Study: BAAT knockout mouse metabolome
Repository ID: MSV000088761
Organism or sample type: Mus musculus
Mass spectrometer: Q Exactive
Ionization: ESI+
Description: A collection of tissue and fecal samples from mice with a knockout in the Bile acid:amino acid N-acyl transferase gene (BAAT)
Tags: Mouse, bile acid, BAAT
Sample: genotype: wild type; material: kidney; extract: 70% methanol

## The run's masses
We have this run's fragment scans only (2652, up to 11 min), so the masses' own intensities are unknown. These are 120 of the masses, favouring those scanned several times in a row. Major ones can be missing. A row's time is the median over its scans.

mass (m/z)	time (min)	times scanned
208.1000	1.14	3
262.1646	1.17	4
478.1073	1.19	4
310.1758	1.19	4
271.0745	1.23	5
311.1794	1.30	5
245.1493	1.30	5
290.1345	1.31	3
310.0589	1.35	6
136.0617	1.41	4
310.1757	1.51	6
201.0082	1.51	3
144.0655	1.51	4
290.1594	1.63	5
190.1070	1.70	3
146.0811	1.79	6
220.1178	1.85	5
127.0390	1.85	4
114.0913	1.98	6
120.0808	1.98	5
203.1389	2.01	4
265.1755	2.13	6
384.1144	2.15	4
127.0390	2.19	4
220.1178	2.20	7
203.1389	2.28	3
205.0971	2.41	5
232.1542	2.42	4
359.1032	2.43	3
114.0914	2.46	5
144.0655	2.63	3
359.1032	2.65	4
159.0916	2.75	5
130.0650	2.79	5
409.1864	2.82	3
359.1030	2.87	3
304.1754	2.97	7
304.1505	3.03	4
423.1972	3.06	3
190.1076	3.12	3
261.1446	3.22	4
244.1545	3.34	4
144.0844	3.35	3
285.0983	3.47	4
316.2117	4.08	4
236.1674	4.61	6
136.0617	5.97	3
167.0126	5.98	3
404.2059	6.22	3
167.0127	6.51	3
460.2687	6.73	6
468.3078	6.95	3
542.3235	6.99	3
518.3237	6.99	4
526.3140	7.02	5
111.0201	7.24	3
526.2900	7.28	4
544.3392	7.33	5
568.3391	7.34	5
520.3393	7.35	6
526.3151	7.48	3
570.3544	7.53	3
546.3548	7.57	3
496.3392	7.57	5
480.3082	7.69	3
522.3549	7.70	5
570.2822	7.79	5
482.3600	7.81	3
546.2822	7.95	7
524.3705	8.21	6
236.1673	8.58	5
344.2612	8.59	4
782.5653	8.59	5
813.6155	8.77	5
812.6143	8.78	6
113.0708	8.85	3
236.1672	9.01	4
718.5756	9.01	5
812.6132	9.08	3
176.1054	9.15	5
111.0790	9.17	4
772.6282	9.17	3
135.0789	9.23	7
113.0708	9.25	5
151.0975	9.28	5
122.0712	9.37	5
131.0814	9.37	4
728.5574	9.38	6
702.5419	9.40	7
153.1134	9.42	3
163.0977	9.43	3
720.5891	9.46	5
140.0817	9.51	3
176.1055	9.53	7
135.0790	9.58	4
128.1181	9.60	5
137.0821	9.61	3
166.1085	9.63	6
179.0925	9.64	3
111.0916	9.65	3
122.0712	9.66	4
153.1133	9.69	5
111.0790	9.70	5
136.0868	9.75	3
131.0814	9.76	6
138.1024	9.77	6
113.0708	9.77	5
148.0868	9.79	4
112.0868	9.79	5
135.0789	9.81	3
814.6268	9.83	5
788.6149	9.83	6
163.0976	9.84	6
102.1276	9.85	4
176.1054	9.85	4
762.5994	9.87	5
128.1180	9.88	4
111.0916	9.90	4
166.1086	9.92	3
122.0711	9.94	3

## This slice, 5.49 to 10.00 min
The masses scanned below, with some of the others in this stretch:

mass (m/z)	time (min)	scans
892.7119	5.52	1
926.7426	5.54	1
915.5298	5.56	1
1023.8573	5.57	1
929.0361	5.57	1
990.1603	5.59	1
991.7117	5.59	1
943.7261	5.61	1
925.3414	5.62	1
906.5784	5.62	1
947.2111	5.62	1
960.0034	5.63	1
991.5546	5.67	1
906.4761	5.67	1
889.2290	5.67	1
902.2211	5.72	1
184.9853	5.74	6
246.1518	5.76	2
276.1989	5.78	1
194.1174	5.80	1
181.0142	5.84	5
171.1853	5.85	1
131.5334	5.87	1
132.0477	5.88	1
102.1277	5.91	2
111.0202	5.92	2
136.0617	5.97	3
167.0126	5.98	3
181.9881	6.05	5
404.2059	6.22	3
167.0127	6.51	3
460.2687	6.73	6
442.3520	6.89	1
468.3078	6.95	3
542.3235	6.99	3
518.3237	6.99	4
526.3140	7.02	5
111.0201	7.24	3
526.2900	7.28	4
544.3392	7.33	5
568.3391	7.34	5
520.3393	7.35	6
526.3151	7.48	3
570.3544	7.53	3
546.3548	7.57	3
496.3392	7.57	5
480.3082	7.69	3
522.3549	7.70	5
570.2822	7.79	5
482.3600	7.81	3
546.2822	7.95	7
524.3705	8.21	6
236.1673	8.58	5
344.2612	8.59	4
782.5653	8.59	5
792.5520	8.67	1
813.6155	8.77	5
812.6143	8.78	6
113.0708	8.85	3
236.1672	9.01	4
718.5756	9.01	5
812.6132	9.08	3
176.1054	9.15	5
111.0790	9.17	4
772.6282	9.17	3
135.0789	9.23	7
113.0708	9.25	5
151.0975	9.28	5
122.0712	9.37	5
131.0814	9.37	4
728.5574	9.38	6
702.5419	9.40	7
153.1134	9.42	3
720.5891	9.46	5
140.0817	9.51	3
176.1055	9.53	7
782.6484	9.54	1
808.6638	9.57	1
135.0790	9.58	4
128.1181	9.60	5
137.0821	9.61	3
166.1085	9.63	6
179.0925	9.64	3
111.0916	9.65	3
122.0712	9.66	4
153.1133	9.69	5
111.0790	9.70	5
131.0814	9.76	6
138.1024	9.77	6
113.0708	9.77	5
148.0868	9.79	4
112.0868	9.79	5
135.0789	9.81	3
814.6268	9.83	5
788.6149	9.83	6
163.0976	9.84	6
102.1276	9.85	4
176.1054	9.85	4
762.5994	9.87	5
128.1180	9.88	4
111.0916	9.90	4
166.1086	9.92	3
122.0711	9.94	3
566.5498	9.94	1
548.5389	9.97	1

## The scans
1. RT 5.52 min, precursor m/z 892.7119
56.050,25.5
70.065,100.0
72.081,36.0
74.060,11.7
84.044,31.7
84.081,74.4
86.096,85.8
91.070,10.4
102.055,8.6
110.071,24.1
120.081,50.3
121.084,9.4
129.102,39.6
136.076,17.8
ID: Small ions: 136.076 C8H10NO+, 129.102 C6H13N2O+, 120.081 C8H10N+, 110.071 C5H8N3+, 102.055 C4H8NO2+, 86.096 C5H12N+, 84.081 C5H10N+, 84.044 C4H6NO+, 74.060 C3H8NO+, 72.081 C4H10N+, 70.065 C4H8N+, 56.050 C3H6N+. Possible markers: 136.076 (tyrosine immonium), 120.081 (phenylalanine immonium), 110.071 (histidine immonium). Formula: undetermined. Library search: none.

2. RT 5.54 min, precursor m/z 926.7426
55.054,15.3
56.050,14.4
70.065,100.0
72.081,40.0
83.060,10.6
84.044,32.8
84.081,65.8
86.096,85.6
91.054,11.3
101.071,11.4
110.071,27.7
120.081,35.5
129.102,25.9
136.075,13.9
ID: Small ions: 136.075 C8H10NO+, 129.102 C6H13N2O+, 120.081 C8H10N+, 110.071 C5H8N3+, 101.071 C4H9N2O+, 91.054 C7H7+, 86.096 C5H12N+, 84.081 C5H10N+, 84.044 C4H6NO+, 83.060 C4H7N2+, 72.081 C4H10N+, 70.065 C4H8N+, 56.050 C3H6N+, 55.054 C4H7+. Possible markers: 120.081 (phenylalanine immonium), 110.071 (histidine immonium), 86.096 (leucine or isoleucine immonium). Formula: undetermined. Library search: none.

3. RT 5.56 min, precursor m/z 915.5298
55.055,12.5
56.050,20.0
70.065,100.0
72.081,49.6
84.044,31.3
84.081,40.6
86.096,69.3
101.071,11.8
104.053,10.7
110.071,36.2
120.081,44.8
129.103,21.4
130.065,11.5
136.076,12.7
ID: Small ions: 130.065 C9H8N+, 129.103 C6H13N2O+, 120.081 C8H10N+, 110.071 C5H8N3+, 101.071 C4H9N2O+, 86.096 C5H12N+, 84.081 C5H10N+, 84.044 C4H6NO+, 72.081 C4H10N+, 70.065 C4H8N+, 56.050 C3H6N+, 55.055 C4H7+. Possible markers: 120.081 (phenylalanine immonium), 110.071 (histidine immonium), 86.096 (leucine or isoleucine immonium). Formula: undetermined. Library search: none.

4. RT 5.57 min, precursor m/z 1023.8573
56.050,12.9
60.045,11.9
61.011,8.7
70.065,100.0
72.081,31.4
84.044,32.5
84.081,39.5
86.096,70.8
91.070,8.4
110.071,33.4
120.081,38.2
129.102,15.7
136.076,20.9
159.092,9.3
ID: Small ions: 159.092 C10H11N2+, 136.076 C8H10NO+, 129.102 C6H13N2O+, 120.081 C8H10N+, 110.071 C5H8N3+, 86.096 C5H12N+, 84.081 C5H10N+, 84.044 C4H6NO+, 72.081 C4H10N+, 70.065 C4H8N+, 60.045 C2H6NO+, 56.050 C3H6N+. Possible markers: 136.076 (tyrosine immonium), 120.081 (phenylalanine immonium), 110.071 (histidine immonium). Formula: undetermined. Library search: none.

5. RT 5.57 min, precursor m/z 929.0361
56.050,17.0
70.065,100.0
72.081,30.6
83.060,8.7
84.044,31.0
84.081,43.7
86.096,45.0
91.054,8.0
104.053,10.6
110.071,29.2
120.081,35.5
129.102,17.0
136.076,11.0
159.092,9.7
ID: Small ions: 159.092 C10H11N2+, 136.076 C8H10NO+, 129.102 C6H13N2O+, 120.081 C8H10N+, 110.071 C5H8N3+, 91.054 C7H7+, 86.096 C5H12N+, 84.081 C5H10N+, 84.044 C4H6NO+, 83.060 C4H7N2+, 72.081 C4H10N+, 70.065 C4H8N+, 56.050 C3H6N+. Possible markers: 120.081 (phenylalanine immonium), 110.071 (histidine immonium), 86.096 (leucine or isoleucine immonium). Formula: undetermined. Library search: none.

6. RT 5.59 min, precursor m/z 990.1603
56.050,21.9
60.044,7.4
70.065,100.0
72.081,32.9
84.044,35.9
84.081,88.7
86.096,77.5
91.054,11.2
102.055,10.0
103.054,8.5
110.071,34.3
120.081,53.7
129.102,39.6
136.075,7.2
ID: Small ions: 136.075 C8H10NO+, 129.102 C6H13N2O+, 120.081 C8H10N+, 110.071 C5H8N3+, 103.054 C8H7+, 102.055 C4H8NO2+, 91.054 C7H7+, 86.096 C5H12N+, 84.081 C5H10N+, 84.044 C4H6NO+, 72.081 C4H10N+, 70.065 C4H8N+, 60.044 C2H6NO+, 56.050 C3H6N+. Possible markers: 120.081 (phenylalanine immonium), 110.071 (histidine immonium), 86.096 (leucine or isoleucine immonium). Formula: undetermined. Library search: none.

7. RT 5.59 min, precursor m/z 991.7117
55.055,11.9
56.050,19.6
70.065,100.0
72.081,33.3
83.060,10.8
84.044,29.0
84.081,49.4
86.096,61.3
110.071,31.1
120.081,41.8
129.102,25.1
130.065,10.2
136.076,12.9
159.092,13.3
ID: Small ions: 159.092 C10H11N2+, 136.076 C8H10NO+, 130.065 C9H8N+, 129.102 C6H13N2O+, 120.081 C8H10N+, 110.071 C5H8N3+, 86.096 C5H12N+, 84.081 C5H10N+, 84.044 C4H6NO+, 83.060 C4H7N2+, 72.081 C4H10N+, 70.065 C4H8N+, 56.050 C3H6N+, 55.055 C4H7+. Possible markers: 120.081 (phenylalanine immonium), 110.071 (histidine immonium), 86.096 (leucine or isoleucine immonium). Formula: undetermined. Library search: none.

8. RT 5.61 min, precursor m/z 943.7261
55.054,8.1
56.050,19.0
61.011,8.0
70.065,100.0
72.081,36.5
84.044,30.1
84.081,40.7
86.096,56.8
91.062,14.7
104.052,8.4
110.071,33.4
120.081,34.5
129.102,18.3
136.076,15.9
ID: Small ions: 136.076 C8H10NO+, 129.102 C6H13N2O+, 120.081 C8H10N+, 110.071 C5H8N3+, 86.096 C5H12N+, 84.081 C5H10N+, 84.044 C4H6NO+, 72.081 C4H10N+, 70.065 C4H8N+, 56.050 C3H6N+, 55.054 C4H7+. Possible markers: 136.076 (tyrosine immonium), 120.081 (phenylalanine immonium), 110.071 (histidine immonium). Formula: undetermined. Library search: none.

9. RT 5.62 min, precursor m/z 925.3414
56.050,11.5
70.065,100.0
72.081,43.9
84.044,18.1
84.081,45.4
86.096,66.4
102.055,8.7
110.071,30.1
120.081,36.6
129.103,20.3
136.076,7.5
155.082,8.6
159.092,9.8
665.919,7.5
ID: Tentative composition C42H57N2O21+. Another ion of the same compound would help confirm this. (p = 0.85).
Peaks: 159.092 C10H11N2+; 155.082 C7H11N2O2+; 136.076 C8H10NO+; 129.103 C6H13N2O+; 120.081 C8H10N+; 102.055 C4H8NO2+; 86.096 C5H12N+; 84.081 C5H10N+; 84.044 C4H6NO+; 72.081 C4H10N+; 70.065 C4H8N+; 56.050 C3H6N+

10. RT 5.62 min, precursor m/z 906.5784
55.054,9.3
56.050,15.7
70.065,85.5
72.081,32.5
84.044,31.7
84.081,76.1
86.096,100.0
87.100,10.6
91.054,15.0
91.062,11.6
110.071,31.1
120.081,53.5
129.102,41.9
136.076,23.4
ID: Small ions: 136.076 C8H10NO+, 129.102 C6H13N2O+, 120.081 C8H10N+, 110.071 C5H8N3+, 91.054 C7H7+, 86.096 C5H12N+, 84.081 C5H10N+, 84.044 C4H6NO+, 72.081 C4H10N+, 70.065 C4H8N+, 56.050 C3H6N+, 55.054 C4H7+. Possible markers: 136.076 (tyrosine immonium), 120.081 (phenylalanine immonium), 110.071 (histidine immonium). Formula: undetermined. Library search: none.

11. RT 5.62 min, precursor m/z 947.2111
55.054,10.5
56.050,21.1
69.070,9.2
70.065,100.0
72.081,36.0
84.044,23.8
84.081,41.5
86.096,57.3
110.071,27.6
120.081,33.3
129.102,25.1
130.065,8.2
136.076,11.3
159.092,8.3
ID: Small ions: 159.092 C10H11N2+, 136.076 C8H10NO+, 130.065 C9H8N+, 129.102 C6H13N2O+, 120.081 C8H10N+, 110.071 C5H8N3+, 86.096 C5H12N+, 84.081 C5H10N+, 84.044 C4H6NO+, 72.081 C4H10N+, 70.065 C4H8N+, 69.070 C5H9+, 56.050 C3H6N+, 55.054 C4H7+. Possible markers: 120.081 (phenylalanine immonium), 110.071 (histidine immonium), 86.096 (leucine or isoleucine immonium). Formula: undetermined. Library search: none.

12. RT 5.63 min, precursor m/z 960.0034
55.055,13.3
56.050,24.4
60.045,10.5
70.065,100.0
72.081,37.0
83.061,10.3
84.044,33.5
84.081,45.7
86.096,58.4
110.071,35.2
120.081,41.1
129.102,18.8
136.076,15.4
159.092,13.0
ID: Small ions: 129.102 C6H13N2O+, 120.081 C8H10N+, 110.071 C5H8N3+, 86.096 C5H12N+, 84.081 C5H10N+, 84.044 C4H6NO+, 83.061 C4H7N2+, 72.081 C4H10N+, 70.065 C4H8N+, 60.045 C2H6NO+, 56.050 C3H6N+, 55.055 C4H7+. Possible markers: 120.081 (phenylalanine immonium), 110.071 (histidine immonium), 86.096 (leucine or isoleucine immonium). Formula: undetermined. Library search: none.

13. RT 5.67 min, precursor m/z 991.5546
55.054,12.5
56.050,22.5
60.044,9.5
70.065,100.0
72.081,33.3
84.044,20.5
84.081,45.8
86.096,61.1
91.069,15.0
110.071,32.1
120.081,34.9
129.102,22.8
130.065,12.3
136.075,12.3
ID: Small ions: 136.075 C8H10NO+, 130.065 C9H8N+, 129.102 C6H13N2O+, 120.081 C8H10N+, 110.071 C5H8N3+, 86.096 C5H12N+, 84.081 C5H10N+, 84.044 C4H6NO+, 72.081 C4H10N+, 70.065 C4H8N+, 60.044 C2H6NO+, 56.050 C3H6N+, 55.054 C4H7+. Possible markers: 120.081 (phenylalanine immonium), 110.071 (histidine immonium), 86.096 (leucine or isoleucine immonium). Formula: undetermined. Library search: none.

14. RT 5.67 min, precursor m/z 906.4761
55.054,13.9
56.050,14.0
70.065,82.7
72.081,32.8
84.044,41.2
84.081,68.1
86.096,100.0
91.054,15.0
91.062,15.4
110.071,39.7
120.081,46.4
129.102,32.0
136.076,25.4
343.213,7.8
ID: Small ions: 136.076 C8H10NO+, 129.102 C6H13N2O+, 120.081 C8H10N+, 110.071 C5H8N3+, 91.054 C7H7+, 86.096 C5H12N+, 84.081 C5H10N+, 84.044 C4H6NO+, 72.081 C4H10N+, 70.065 C4H8N+, 56.050 C3H6N+, 55.054 C4H7+. Possible markers: 136.076 (tyrosine immonium), 120.081 (phenylalanine immonium), 110.071 (histidine immonium). Formula: undetermined. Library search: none.

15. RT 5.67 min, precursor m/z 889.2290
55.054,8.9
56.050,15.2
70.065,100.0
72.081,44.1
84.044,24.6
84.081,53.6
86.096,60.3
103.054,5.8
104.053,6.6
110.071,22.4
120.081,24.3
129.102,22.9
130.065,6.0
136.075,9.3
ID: Small ions: 136.075 C8H10NO+, 130.065 C9H8N+, 129.102 C6H13N2O+, 120.081 C8H10N+, 110.071 C5H8N3+, 103.054 C8H7+, 86.096 C5H12N+, 84.081 C5H10N+, 84.044 C4H6NO+, 72.081 C4H10N+, 70.065 C4H8N+, 56.050 C3H6N+, 55.054 C4H7+. Possible markers: 120.081 (phenylalanine immonium), 110.071 (histidine immonium), 86.096 (leucine or isoleucine immonium). Formula: undetermined. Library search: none.

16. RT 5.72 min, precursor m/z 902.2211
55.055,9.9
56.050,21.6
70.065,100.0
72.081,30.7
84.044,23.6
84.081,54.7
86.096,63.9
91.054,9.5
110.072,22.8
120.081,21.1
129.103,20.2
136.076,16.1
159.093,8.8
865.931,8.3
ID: Small ions: 136.076 C8H10NO+, 129.103 C6H13N2O+, 120.081 C8H10N+, 91.054 C7H7+, 86.096 C5H12N+, 84.081 C5H10N+, 84.044 C4H6NO+, 72.081 C4H10N+, 70.065 C4H8N+, 56.050 C3H6N+, 55.055 C4H7+. Possible markers: 136.076 (tyrosine immonium), 120.081 (phenylalanine immonium), 86.096 (leucine or isoleucine immonium). Formula: undetermined. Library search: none.

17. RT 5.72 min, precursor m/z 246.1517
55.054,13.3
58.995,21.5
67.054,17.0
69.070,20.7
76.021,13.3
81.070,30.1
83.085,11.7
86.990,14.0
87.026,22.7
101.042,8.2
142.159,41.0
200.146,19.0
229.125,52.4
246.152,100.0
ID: [M+H]+ of C12H23NO2S, probably 2-octyl-1,3-thiazolidine-4-carboxylic acid, CCCCCCCCC1NC(C(=O)O)CS1. (p = 0.70).
Candidates for C12H23NO2S [M+H]+, with the chance of each: 2-octyl-1,3-thiazolidine-4-carboxylic acid, CCCCCCCCC1NC(C(=O)O)CS1: 0.70; other: 0.30
Peaks: 246.152 C12H24NO2S+ (precursor); 229.125 C12H21O2S+ (loss of NH3); 200.146 C11H22NS+ (loss of CH2O2); 142.159 C9H20N+; 101.042 C5H9S+; 87.026 C4H7S+; 86.990 C3H3OS+; 83.085 C6H11+; 81.070 C6H9+; 76.021 C2H6NS+; 69.070 C5H9+; 67.054 C5H7+; 58.995 C2H3S+; 55.054 C4H7+

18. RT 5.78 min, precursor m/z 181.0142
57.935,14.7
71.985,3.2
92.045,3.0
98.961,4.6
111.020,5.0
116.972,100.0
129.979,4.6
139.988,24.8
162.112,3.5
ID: Likely inorganic or metal-containing ion. (p = 0.80)

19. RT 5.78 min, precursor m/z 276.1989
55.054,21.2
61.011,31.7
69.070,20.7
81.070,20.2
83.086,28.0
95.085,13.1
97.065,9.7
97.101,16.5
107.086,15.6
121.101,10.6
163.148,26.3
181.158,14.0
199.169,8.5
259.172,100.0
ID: Tentative composition C14H30NO2S+. A better scan would help confirm this. (p = 0.73).
Candidates for C14H26O2S [M+NH4]+, with the chance of each: CCCCCCCCCC1CC(=O)OCCS1 (in silico): 0.10; other: 0.90
Peaks: 259.172 C14H27O2S+ (loss of NH3); 199.169 C12H23O2+ (loss of C2H7NS); 181.158 C12H21O+; 163.148 C12H19+; 121.101 C9H13+; 107.086 C8H11+; 97.101 C7H13+; 97.065 C6H9O+; 95.085 C7H11+; 83.086 C6H11+; 81.070 C6H9+; 69.070 C5H9+; 61.011 C2H5S+; 55.054 C4H7+

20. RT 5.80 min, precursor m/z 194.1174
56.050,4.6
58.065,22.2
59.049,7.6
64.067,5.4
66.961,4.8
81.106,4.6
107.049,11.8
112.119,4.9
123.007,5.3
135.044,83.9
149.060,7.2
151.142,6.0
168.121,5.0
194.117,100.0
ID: [M]+ of C11H16NO2; best candidate, uncertain: (4-carboxyphenyl)methyl-trimethylazanium, C[N+](C)(C)Cc1ccc(C(=O)O)cc1. (p = 0.54).
Candidates for C11H16NO2 [M]+, with the chance of each: (4-carboxyphenyl)methyl-trimethylazanium, C[N+](C)(C)Cc1ccc(C(=O)O)cc1: 0.54; (3-carboxyphenyl)methyl-trimethylazanium, C[N+](C)(C)Cc1cccc(C(=O)O)c1: 0.06; other: 0.40
Peaks: 194.117 C11H16NO2+ (precursor); 149.060 C9H9O2+ (loss of C2H7N); 135.044 C8H7O2+ (loss of C3H9N); 107.049 C7H7O+ (loss of C4H9NO); 59.049 C3H7O+; 58.065 C3H8N+; 56.050 C3H6N+

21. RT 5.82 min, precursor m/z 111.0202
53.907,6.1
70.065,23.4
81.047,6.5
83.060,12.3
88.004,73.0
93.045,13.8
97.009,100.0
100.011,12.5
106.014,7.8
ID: Formula: undetermined. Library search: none.

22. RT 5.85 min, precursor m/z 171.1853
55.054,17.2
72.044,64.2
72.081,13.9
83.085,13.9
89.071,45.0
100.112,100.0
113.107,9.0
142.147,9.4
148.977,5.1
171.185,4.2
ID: C10H23N2+; most likely C10H22N2 as [M+H]+. No structure assigned. (p = 0.86).
Peaks: 171.185 C10H23N2+ (precursor); 113.107 C6H13N2+ (loss of C4H10); 100.112 C6H14N+ (loss of C4H9N); 83.085 C6H11+ (loss of C4H12N2); 72.081 C4H10N+ (loss of C6H13N); 55.054 C4H7+

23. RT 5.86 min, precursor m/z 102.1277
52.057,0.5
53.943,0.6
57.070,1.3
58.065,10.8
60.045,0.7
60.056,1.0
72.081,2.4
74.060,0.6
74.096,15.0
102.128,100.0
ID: [M+H]+ of C6H15N, probably Triethylamine, CCN(CC)CC. (p = 0.77). Likely class: Organonitrogen compounds.
Candidates for C6H15N [M+H]+, with the chance of each: Triethylamine, CCN(CC)CC: 0.77; other: 0.23
Peaks: 102.128 C6H16N+ (precursor); 74.096 C4H12N+ (loss of C2H4); 72.081 C4H10N+ (loss of C2H6); 58.065 C3H8N+ (loss of C3H8); 57.070 C4H9+ (loss of C2H7N)

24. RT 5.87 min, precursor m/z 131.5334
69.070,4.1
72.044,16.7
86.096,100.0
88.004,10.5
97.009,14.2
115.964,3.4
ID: Formula: undetermined. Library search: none.

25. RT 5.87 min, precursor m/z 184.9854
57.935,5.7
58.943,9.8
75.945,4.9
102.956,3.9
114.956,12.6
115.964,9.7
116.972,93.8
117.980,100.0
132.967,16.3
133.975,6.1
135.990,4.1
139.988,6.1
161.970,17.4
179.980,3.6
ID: Likely inorganic or metal-containing ion. (p = 0.80)

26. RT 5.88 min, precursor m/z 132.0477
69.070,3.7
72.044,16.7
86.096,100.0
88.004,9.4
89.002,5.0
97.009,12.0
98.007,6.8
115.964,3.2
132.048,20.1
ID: Small ions: 72.044 C3H6NO+. Formula: undetermined. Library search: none.

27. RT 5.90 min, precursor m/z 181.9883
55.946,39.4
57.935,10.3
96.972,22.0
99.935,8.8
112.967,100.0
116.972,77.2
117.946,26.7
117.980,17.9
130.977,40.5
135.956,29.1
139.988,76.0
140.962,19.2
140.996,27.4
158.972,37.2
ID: Likely inorganic or metal-containing ion. (p = 0.80)

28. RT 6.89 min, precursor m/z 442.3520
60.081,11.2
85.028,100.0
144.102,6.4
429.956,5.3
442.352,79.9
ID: The ion is C25H48NO5+. (p = 0.98). Likely class: Fatty Acyls.
Peaks: 442.352 C25H48NO5+ (precursor); 144.102 C7H14NO2+; 85.028 C4H5O2+; 60.081 C3H10N+

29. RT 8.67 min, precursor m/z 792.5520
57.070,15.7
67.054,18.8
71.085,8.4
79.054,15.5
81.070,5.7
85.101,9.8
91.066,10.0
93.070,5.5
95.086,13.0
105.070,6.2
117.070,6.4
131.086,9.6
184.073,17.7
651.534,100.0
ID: The ion is C45H79NO8P+. (p = 0.99). Likely class: Glycerophospholipids.
Peaks: 651.534 C43H71O4+; 184.073 C5H15NO4P+; 131.086 C10H11+; 117.070 C9H9+; 105.070 C8H9+; 95.086 C7H11+; 93.070 C7H9+; 85.101 C6H13+; 81.070 C6H9+; 79.054 C6H7+; 71.085 C5H11+; 67.054 C5H7+; 57.070 C4H9+

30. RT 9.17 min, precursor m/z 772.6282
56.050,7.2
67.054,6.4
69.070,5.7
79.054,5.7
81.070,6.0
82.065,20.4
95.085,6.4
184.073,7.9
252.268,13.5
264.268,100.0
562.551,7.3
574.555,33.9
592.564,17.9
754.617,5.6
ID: C44H86NO9+; most likely C44H85NO9 as [M+H]+. No structure assigned. (p = 0.97).
Peaks: 754.617 C44H84NO8+ (loss of H2O); 592.564 C38H74NO3+; 574.555 C38H72NO2+; 264.268 C18H34N+; 252.268 C17H34N+; 95.085 C7H11+; 82.065 C5H8N+; 81.070 C6H9+; 79.054 C6H7+; 69.070 C5H9+; 67.054 C5H7+; 56.050 C3H6N+

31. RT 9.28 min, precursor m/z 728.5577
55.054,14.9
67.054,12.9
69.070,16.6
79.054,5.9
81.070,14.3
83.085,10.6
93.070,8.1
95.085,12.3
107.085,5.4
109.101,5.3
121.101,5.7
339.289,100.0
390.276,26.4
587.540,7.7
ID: C41H79NO7P+; most likely C41H78NO7P as [M+H]+. No structure assigned. (p = 0.99). Likely class: Glycerophospholipids.
Peaks: 587.540 C39H71O3+; 390.276 C20H41NO4P+; 339.289 C21H39O3+; 121.101 C9H13+; 109.101 C8H13+; 107.085 C8H11+; 95.085 C7H11+; 93.070 C7H9+; 83.085 C6H11+; 81.070 C6H9+; 79.054 C6H7+; 69.070 C5H9+; 67.054 C5H7+; 55.054 C4H7+

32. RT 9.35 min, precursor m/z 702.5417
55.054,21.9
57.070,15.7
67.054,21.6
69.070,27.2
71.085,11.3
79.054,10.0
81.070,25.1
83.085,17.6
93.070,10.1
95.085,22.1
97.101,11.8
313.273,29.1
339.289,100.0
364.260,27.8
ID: Lipid PE O-34:2 (C39H76NO7P, [M+H]+); chains and positions are not fixed. (p = 0.92).
Peaks: 364.260 C18H39NO4P+; 339.289 C21H39O3+; 313.273 C19H37O3+; 97.101 C7H13+; 95.085 C7H11+; 93.070 C7H9+; 83.085 C6H11+; 81.070 C6H9+; 79.054 C6H7+; 71.085 C5H11+; 69.070 C5H9+; 67.054 C5H7+; 57.070 C4H9+; 55.054 C4H7+

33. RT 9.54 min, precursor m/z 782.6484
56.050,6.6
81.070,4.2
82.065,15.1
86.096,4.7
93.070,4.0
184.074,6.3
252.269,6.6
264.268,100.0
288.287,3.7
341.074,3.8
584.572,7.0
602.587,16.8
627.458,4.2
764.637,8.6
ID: HexCer 18:1;O2/22:1, C46H87NO8, [M+H]+; hexosylceramide by its class-specific fragments.
Peaks: 764.637 C46H86NO7+ (loss of H2O); 602.587 C40H76NO2+; 264.268 C18H34N+; 252.269 C17H34N+; 93.070 C7H9+; 82.065 C5H8N+; 81.070 C6H9+; 56.050 C3H6N+

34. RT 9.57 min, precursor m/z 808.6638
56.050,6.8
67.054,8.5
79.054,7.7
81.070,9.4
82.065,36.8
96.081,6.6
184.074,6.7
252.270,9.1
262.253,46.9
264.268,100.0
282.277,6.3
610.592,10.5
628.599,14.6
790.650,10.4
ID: Lipid: HexCer 42:3;O2 (C48H89NO8, [M+H]+). Sum composition; the individual chains are not resolved.
Peaks: 610.592 C42H76NO+; 264.268 C18H34N+; 262.253 C18H32N+; 96.081 C6H10N+; 82.065 C5H8N+; 81.070 C6H9+; 79.054 C6H7+; 67.054 C5H7+; 56.050 C3H6N+

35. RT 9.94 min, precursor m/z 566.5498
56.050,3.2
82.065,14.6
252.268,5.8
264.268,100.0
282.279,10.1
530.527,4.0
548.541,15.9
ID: The fragments point to ceramide: Cer 18:1;O2/18:0, C36H71NO3, [M+H]+.
Peaks: 548.541 C36H70NO2+ (loss of H2O); 282.279 C18H36NO+; 264.268 C18H34N+; 252.268 C17H34N+; 82.065 C5H8N+

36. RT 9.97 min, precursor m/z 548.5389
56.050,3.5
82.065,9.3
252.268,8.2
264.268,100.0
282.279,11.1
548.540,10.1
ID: Comes out with scan 35, and together they fit one molecule, C36H71NO3, as [M+H]+ there and [M+H-H2O]+ here. That would make the ion C36H70NO2+.
Peaks: 548.540 C36H70NO2+ (precursor); 282.279 C18H36NO+; 264.268 C18H34N+; 252.268 C17H34N+; 82.065 C5H8N+

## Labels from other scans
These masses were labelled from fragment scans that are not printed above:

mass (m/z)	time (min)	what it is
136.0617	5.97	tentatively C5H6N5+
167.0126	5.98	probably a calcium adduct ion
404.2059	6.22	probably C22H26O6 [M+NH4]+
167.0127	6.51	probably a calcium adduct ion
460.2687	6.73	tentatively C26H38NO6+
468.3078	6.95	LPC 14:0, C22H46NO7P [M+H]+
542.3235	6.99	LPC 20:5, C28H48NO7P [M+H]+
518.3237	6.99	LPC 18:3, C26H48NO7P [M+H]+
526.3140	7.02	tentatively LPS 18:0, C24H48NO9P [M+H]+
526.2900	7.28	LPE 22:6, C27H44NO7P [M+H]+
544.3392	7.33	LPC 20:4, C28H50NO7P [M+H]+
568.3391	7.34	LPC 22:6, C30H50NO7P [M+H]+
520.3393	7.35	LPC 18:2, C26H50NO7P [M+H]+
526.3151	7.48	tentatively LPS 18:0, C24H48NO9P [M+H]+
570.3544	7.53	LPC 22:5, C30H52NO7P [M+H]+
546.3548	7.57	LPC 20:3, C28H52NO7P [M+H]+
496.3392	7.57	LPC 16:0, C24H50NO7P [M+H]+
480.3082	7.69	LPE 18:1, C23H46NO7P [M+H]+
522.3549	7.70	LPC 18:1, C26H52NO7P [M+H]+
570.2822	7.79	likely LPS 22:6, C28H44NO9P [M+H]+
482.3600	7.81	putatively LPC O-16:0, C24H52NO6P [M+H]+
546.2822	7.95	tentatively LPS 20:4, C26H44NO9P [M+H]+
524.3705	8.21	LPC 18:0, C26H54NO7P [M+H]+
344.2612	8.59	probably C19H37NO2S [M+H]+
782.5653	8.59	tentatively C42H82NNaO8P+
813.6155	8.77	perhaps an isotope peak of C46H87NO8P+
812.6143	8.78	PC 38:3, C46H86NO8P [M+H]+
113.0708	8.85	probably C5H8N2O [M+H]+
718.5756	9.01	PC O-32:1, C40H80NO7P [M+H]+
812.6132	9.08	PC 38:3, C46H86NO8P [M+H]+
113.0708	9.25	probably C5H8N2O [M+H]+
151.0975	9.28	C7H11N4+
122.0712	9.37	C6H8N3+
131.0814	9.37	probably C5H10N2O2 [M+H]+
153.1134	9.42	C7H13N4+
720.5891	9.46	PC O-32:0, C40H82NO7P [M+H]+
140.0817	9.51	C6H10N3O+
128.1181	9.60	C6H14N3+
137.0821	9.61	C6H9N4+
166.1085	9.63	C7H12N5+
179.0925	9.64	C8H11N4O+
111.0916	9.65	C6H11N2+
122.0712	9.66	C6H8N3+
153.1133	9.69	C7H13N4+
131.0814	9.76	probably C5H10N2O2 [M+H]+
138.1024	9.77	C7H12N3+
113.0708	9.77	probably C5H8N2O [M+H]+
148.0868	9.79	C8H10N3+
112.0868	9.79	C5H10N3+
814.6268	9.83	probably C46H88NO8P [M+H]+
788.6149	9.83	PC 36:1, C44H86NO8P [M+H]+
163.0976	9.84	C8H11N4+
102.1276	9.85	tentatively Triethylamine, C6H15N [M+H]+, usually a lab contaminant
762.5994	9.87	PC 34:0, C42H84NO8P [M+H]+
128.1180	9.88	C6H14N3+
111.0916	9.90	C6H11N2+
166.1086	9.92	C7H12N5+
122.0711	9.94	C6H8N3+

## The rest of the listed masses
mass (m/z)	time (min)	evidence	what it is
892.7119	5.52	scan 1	unlabelled
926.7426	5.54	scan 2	unlabelled
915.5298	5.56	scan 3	unlabelled
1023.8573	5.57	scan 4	unlabelled
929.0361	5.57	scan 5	unlabelled
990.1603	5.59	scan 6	unlabelled
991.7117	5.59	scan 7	unlabelled
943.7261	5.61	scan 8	unlabelled
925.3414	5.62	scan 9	tentatively C42H57N2O21+
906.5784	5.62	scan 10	unlabelled
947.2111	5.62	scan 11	unlabelled
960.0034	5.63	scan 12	unlabelled
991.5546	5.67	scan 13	unlabelled
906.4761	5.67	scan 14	unlabelled
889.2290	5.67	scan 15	unlabelled
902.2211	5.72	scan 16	unlabelled
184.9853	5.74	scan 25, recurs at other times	probably an inorganic or metal-containing ion (perhaps background, or a peak's tail)
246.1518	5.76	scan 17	likely 2-octyl-1,3-thiazolidine-4-carboxylic acid, C12H23NO2S [M+H]+
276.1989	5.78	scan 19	tentatively C14H30NO2S+
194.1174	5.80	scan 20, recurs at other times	tentatively (4-carboxyphenyl)methyl-trimethylazanium, C11H16NO2 [M]+, usually a lab contaminant (perhaps background, or a peak's tail)
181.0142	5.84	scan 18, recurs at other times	probably an inorganic or metal-containing ion (perhaps background, or a peak's tail)
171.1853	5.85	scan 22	probably C10H22N2 [M+H]+
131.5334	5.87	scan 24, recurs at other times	unlabelled (perhaps background, or a peak's tail)
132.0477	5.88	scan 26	unlabelled
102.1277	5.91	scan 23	likely Triethylamine, C6H15N [M+H]+, usually a lab contaminant
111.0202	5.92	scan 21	unlabelled
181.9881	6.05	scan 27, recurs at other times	probably an inorganic or metal-containing ion (perhaps background, or a peak's tail)
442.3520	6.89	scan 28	C25H48NO5+
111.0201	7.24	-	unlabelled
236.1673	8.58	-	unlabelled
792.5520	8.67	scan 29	C45H79NO8P+
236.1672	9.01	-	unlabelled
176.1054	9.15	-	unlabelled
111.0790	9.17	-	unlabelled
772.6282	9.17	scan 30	probably C44H85NO9 [M+H]+
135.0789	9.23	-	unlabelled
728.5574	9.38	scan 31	probably C41H78NO7P [M+H]+
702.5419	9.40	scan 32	PE O-34:2, C39H76NO7P [M+H]+
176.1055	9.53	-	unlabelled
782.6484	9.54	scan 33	HexCer 18:1;O2/22:1, C46H87NO8 [M+H]+
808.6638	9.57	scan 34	HexCer 42:3;O2, C48H89NO8 [M+H]+
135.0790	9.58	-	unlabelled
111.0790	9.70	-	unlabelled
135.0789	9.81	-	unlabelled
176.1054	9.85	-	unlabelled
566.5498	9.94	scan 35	Cer 18:1;O2/18:0, C36H71NO3 [M+H]+
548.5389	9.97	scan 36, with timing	probably [M+H-H2O]+ of the molecule that gives 566.5498 (Cer 18:1;O2/18:0)

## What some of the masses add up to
- At 9.94 min, 2 masses probably come from one molecule, Cer 18:1;O2/18:0 (C36H71NO3): 566.5498 [M+H]+ and 548.5389 [M+H-H2O]+.